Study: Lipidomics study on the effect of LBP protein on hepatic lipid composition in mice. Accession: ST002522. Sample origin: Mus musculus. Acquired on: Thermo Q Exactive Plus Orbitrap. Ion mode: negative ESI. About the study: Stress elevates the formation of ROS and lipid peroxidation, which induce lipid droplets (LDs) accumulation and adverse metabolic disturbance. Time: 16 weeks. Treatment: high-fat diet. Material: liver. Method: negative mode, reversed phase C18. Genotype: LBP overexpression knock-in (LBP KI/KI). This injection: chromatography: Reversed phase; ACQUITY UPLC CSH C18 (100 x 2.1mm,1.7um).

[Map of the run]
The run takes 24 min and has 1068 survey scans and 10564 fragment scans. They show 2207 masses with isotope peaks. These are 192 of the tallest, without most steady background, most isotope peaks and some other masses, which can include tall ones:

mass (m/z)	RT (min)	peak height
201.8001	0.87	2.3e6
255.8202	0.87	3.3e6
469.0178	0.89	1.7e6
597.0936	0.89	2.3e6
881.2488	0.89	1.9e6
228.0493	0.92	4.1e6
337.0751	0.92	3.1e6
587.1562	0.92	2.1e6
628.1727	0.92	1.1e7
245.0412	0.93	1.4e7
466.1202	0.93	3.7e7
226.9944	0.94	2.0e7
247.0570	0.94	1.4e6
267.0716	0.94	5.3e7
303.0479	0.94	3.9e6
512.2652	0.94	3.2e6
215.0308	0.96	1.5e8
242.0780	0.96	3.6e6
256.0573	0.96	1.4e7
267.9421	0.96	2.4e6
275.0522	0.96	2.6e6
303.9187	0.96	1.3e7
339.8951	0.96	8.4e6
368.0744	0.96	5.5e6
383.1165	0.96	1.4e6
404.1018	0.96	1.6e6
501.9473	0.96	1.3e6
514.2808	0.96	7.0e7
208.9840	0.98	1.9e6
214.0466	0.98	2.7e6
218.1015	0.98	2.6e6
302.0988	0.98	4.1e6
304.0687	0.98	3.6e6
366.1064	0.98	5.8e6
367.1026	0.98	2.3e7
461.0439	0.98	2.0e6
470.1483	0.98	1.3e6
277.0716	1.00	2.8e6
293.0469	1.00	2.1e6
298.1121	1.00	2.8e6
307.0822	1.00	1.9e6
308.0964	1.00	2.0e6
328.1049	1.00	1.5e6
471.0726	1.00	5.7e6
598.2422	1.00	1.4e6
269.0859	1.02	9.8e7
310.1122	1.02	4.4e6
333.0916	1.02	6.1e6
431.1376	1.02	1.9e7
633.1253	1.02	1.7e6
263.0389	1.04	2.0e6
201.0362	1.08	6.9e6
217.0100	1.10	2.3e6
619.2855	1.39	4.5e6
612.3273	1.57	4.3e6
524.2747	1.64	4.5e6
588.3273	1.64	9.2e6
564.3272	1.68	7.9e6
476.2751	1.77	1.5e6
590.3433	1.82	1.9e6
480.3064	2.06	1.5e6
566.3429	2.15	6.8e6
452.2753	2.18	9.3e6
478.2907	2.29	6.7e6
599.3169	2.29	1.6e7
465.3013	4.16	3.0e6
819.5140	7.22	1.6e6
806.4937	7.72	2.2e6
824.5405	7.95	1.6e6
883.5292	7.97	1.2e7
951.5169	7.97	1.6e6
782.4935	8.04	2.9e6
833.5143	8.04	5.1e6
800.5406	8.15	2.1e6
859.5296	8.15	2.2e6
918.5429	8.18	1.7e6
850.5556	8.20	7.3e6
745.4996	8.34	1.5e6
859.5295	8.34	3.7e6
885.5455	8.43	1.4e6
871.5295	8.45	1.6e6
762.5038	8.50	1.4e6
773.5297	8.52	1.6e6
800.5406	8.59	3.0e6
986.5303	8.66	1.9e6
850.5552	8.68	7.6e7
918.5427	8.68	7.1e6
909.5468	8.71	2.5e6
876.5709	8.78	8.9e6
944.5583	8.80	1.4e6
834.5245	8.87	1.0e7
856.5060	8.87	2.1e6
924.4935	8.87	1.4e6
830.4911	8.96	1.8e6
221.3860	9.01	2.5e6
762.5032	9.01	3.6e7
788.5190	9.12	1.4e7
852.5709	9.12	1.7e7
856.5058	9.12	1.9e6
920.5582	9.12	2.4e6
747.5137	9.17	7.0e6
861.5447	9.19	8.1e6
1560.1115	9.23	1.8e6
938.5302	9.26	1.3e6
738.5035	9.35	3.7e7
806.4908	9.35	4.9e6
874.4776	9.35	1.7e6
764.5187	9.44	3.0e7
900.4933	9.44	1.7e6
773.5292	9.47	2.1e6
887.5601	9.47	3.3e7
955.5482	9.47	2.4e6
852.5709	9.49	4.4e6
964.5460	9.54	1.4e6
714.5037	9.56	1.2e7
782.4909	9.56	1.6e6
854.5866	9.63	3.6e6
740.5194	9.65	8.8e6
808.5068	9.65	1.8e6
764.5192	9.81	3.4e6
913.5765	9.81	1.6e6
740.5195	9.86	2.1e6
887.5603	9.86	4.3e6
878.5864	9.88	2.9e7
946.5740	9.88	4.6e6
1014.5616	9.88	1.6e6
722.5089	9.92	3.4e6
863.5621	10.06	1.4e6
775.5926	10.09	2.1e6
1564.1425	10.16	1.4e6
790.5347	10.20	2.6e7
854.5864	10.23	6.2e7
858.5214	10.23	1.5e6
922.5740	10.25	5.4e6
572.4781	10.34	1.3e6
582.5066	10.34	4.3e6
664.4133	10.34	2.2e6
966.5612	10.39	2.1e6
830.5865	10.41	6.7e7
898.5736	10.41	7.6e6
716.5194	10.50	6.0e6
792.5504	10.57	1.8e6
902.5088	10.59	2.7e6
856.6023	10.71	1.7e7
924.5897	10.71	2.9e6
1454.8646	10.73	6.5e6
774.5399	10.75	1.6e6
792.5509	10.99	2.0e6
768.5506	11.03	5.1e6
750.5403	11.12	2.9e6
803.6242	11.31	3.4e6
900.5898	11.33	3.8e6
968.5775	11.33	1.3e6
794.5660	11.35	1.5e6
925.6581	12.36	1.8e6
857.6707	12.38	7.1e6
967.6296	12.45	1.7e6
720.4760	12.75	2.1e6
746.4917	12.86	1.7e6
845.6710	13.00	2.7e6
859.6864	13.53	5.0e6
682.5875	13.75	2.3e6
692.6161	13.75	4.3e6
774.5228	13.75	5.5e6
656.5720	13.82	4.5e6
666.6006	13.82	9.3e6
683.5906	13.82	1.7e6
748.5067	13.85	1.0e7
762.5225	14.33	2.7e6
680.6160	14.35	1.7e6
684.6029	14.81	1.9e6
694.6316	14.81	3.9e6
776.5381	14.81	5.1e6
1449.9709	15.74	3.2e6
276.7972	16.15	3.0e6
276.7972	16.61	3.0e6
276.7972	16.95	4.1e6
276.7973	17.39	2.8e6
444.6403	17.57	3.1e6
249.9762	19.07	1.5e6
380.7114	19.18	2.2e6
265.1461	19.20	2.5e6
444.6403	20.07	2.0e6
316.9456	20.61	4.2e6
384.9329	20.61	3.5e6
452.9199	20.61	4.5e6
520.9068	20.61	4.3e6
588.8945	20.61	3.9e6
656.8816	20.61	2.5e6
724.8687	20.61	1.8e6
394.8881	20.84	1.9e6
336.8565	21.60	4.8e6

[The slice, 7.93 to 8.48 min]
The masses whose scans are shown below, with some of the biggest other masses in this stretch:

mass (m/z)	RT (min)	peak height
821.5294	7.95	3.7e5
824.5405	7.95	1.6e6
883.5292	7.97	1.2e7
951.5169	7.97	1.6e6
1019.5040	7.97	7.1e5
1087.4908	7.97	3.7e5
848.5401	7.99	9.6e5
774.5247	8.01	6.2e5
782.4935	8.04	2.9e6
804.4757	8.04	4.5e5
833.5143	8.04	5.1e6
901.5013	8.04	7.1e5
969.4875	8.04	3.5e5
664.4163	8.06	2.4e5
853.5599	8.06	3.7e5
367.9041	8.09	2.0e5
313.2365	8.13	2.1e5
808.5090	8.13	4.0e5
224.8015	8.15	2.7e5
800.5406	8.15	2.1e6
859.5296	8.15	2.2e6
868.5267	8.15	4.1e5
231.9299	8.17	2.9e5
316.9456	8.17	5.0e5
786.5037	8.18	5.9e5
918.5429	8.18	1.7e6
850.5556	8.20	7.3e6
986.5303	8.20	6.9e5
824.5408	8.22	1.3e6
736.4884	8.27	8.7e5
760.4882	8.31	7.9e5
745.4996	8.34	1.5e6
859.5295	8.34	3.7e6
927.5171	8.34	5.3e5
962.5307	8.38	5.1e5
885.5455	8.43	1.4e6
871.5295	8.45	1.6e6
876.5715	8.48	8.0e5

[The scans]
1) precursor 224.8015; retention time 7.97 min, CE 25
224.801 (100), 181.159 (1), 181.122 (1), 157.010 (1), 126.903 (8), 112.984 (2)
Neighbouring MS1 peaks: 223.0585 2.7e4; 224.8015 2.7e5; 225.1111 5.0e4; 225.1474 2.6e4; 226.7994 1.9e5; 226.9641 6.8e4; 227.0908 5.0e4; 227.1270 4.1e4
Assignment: Reads as inorganic or metal-containing ion.

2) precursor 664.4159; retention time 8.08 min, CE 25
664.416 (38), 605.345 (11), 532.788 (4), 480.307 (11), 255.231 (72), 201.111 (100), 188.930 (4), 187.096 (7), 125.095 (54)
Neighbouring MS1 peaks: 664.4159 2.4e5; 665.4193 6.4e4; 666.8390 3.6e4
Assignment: Ion C33H63NO10P-, likely [M-H]- of C33H64NO10P; structure open. Likely class: Glycerophospholipids.
Annotated peaks: 125.095 C8H13O-; 187.096 C9H15O4-; 201.111 C10H17O4-; 255.231 C16H31O2-; 480.307 C23H47NO7P- (C10H16O3 lost); 664.416 precursor

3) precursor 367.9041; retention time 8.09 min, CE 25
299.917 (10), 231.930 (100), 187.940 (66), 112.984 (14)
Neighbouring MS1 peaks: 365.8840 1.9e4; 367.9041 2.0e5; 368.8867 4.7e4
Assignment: Reads as inorganic or metal-containing ion.

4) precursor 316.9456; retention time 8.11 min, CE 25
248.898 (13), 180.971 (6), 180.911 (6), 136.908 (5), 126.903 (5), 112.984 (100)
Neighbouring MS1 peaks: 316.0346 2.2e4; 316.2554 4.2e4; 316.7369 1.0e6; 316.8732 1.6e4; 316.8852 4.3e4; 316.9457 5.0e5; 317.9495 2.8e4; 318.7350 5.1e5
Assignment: Reads as inorganic or metal-containing ion. The spectrum may be mixed.

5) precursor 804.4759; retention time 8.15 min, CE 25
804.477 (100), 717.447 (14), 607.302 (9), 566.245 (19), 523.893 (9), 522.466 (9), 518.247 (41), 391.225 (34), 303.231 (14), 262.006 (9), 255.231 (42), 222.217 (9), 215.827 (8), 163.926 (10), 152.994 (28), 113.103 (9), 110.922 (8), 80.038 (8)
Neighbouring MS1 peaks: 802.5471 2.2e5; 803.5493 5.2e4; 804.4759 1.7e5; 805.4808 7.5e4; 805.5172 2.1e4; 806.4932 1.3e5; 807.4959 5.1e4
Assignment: Lipid PS 36:4 (C42H74NO10P, [M+Na-2H]-); chains and positions are not fixed. Another ion of the same compound would help confirm this.
Annotated peaks: 255.231 C16H31O2-; 303.231 C20H31O2-; 391.225 C26H31O3-; 566.245 C26H42NNaO9P-; 717.447 C41H66O8P-; 804.477 precursor

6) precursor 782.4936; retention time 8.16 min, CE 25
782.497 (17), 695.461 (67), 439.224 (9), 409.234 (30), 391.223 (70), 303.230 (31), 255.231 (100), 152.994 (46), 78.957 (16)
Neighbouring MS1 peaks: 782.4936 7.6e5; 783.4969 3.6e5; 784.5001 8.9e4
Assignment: Appears at about the same time as scan 5, and together they fit one molecule, C42H74NO10P, as [M+Na-2H]- there and [M-H]- here. Lipid: PS 16:0_20:4 (C42H74NO10P, [M-H]-).
Annotated peaks: 78.957 O3P-; 152.994 C3H6O5P-; 255.231 C16H31O2-; 303.230 C20H31O2-; 409.234 C19H38O7P-; 695.461 C39H68O8P- (C3H5NO2 lost); 782.497 precursor

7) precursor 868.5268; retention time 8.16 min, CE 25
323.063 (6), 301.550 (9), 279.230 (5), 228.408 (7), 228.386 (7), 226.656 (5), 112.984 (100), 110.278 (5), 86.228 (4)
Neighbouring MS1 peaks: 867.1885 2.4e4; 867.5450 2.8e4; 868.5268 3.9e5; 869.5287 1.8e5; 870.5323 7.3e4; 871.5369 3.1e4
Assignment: Ion formula C44H80NNaO12P-; adduct and structure open. Another ion of the same compound would help confirm this.
Annotated peaks: 112.984 C2H2NaO4-; 279.230 C18H31O2-

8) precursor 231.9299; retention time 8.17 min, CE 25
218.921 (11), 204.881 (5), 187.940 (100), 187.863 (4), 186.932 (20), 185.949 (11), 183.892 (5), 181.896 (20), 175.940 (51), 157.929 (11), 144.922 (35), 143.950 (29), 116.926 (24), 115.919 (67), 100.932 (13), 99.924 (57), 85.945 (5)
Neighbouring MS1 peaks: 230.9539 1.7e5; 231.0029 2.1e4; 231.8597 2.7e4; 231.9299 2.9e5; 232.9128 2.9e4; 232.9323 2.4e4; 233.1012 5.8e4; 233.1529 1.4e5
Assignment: Reads as inorganic or metal-containing ion.

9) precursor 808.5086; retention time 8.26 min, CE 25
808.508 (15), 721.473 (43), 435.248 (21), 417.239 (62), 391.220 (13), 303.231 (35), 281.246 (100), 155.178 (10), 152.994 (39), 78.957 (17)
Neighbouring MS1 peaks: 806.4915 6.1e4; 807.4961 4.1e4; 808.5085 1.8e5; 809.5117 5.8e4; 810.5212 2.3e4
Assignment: Lipid: PS 18:1_20:4 (C44H76NO10P, [M-H]-).
Annotated peaks: 281.246 C18H33O2-; 303.231 C20H31O2-; 417.239 C28H33O3-; 435.248 C21H40O7P-; 808.508 precursor

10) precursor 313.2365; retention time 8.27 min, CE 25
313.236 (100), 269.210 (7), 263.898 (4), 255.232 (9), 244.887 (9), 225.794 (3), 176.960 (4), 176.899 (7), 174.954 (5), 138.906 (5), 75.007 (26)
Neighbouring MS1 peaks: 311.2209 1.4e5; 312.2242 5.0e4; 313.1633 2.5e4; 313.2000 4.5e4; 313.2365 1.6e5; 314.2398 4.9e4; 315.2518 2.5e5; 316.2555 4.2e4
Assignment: Best ion formula, uncertain: C18H33O4-.

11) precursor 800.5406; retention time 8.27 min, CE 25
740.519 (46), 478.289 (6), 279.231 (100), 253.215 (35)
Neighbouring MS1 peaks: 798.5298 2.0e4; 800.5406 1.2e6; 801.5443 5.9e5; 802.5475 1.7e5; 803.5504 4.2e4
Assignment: PC 16:1_18:2, C42H78NO8P, [M+HCOO]-; phosphatidylcholine by its class-specific fragments.
Annotated peaks: 253.215 C16H29O2-; 279.231 C18H31O2-; 478.289 C23H45NO7P-; 740.519 C41H75NO8P- (C2H4O2 lost)

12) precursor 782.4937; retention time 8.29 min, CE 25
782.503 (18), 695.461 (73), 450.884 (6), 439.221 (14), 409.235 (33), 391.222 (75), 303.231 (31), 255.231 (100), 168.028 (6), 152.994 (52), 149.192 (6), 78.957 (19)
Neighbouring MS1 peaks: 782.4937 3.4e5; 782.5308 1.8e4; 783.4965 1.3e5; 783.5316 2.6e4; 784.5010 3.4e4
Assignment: Comes out with scan 5, and together they fit one molecule, C42H74NO10P, as [M+Na-2H]- there and [M-H]- here. [M-H]- of PS 16:0_20:4, C42H74NO10P (rule-based lipid annotation).
Annotated peaks: 78.957 O3P-; 152.994 C3H6O5P-; 168.028 C7H6NO4-; 255.231 C16H31O2-; 303.231 C20H31O2-; 391.222 C19H36O6P-; 409.235 C26H33O4-; 439.221 C23H36O6P-; 695.461 C39H68O8P- (C3H5NO2 lost)

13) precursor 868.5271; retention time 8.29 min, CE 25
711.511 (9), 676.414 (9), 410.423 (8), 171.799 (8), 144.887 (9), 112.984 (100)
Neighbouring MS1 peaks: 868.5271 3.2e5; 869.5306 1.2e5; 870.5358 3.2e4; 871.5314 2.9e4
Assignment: Comes out with scan 11, and the two masses fit one molecule, C42H78NO8P, as [M+HCOO]- there and [M+HCOO+HCOONa]- here. The ion is then C44H80NNaO12P-.
Annotated peaks: 112.984 C2H2NaO4-

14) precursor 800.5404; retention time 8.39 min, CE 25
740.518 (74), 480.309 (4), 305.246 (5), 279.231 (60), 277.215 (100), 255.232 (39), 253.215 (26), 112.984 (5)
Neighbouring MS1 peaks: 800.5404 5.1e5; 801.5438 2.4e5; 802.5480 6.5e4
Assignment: Lipid: PC 34:3 (C42H78NO8P, [M+HCOO]-).
Annotated peaks: 253.215 C16H29O2-; 255.232 C16H31O2-; 277.215 C18H29O2-; 279.231 C18H31O2-; 305.246 C20H33O2-; 740.518 C41H75NO8P- (C2H4O2 lost)

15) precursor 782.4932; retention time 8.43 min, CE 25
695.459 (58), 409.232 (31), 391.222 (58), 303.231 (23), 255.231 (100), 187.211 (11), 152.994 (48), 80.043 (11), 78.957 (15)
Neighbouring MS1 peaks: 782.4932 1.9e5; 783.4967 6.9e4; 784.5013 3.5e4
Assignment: This mass peaks at the same time as that of scan 5, and the two masses fit one molecule, C42H74NO10P, as [M+Na-2H]- there and [M-H]- here. Lipid: PS 16:0_20:4 (C42H74NO10P, [M-H]-).
Annotated peaks: 152.994 C3H6O5P-; 255.231 C16H31O2-; 303.231 C20H31O2-; 391.222 C19H36O6P-; 409.232 C19H38O7P-; 695.459 C39H68O8P- (C3H5NO2 lost)

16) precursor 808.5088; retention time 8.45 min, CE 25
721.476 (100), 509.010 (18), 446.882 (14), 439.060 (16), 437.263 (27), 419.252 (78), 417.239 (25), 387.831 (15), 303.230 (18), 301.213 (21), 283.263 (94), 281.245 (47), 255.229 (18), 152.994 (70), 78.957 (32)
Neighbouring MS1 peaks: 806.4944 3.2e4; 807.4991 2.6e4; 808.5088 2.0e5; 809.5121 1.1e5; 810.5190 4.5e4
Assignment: Level 3: PS 38:5 | C44H76NO10P | [M-H]-.
Annotated peaks: 152.994 C3H6O5P-; 303.230 C20H31O2-; 417.239 C21H38O6P-; 437.263 C21H42O7P-; 721.476 C41H70O8P- (C3H5NO2 lost)

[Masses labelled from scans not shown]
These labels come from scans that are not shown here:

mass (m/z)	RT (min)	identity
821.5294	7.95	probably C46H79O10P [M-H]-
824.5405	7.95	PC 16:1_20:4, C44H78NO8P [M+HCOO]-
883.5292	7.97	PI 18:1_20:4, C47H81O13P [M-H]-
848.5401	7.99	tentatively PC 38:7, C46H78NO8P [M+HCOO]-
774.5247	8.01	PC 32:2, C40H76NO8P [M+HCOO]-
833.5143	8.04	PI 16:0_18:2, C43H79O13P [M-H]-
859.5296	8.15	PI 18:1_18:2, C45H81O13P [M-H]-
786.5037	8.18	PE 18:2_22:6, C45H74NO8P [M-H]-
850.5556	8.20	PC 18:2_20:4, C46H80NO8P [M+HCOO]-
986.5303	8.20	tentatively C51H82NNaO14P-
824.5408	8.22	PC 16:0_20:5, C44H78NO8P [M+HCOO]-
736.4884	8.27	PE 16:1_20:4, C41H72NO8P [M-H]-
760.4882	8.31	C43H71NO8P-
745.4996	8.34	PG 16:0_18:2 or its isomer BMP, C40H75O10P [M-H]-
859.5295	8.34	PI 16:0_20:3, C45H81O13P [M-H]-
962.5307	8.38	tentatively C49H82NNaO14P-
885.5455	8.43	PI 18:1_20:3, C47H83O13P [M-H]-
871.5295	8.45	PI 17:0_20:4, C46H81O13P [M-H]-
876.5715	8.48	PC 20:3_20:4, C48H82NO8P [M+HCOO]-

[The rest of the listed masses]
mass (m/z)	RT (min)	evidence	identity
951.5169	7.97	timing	probably [M-H+HCOONa]- of the molecule that gives 883.5292 (PI 18:1_20:4)
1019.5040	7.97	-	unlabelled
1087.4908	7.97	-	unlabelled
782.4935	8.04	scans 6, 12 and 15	PS 16:0_20:4, C42H74NO10P [M-H]-
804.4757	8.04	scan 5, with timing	probably [M+Na-2H]- of the molecule that gives 782.4935 (PS 16:0_20:4)
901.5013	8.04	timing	probably [M-H+HCOONa]- of the molecule that gives 833.5143 (PI 16:0_18:2)
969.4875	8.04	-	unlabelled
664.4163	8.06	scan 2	probably C33H64NO10P [M-H]-
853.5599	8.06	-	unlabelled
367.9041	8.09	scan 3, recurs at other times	probably an inorganic or metal-containing ion (perhaps background, or a peak's tail)
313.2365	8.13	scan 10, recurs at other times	tentatively C18H33O4- (perhaps background, or a peak's tail)
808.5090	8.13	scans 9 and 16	PS 18:1_20:4, C44H76NO10P [M-H]-
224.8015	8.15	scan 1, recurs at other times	probably an inorganic or metal-containing ion (perhaps background, or a peak's tail)
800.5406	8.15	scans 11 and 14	PC 16:1_18:2, C42H78NO8P [M+HCOO]-
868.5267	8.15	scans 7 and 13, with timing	probably [M+HCOO+HCOONa]- of the molecule that gives 800.5406 (PC 16:1_18:2)
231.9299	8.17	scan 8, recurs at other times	probably an inorganic or metal-containing ion (perhaps background, or a peak's tail)
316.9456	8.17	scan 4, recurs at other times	probably an inorganic or metal-containing ion (perhaps background, or a peak's tail)
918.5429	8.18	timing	probably [M+HCOO+HCOONa]- of the molecule that gives 850.5556 (PC 18:2_20:4)
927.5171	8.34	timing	probably [M-H+HCOONa]- of the molecule that gives 859.5295 (PI 16:0_20:3)

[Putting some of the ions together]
- At 7.97 min, 2 masses probably come from one molecule, PI 18:1_20:4 (C47H81O13P): 883.5292 [M-H]- and 951.5169 [M-H+HCOONa]-.
- At 8.04 min, 2 masses probably come from one molecule, PS 16:0_20:4 (C42H74NO10P): 782.4935 [M-H]- and 804.4757 [M+Na-2H]-.
- At 8.04 min, 2 masses probably come from one molecule, PI 16:0_18:2 (C43H79O13P): 833.5143 [M-H]- and 901.5013 [M-H+HCOONa]-.
- At 8.15 min, 2 masses probably come from one molecule, PC 16:1_18:2 (C42H78NO8P): 800.5406 [M+HCOO]- and 868.5267 [M+HCOO+HCOONa]-.
- At 8.20 min, 2 masses probably come from one molecule, PC 18:2_20:4 (C46H80NO8P): 850.5556 [M+HCOO]- and 918.5429 [M+HCOO+HCOONa]-.
- At 8.34 min, 2 masses probably come from one molecule, PI 16:0_20:3 (C45H81O13P): 859.5295 [M-H]- and 927.5171 [M-H+HCOONa]-.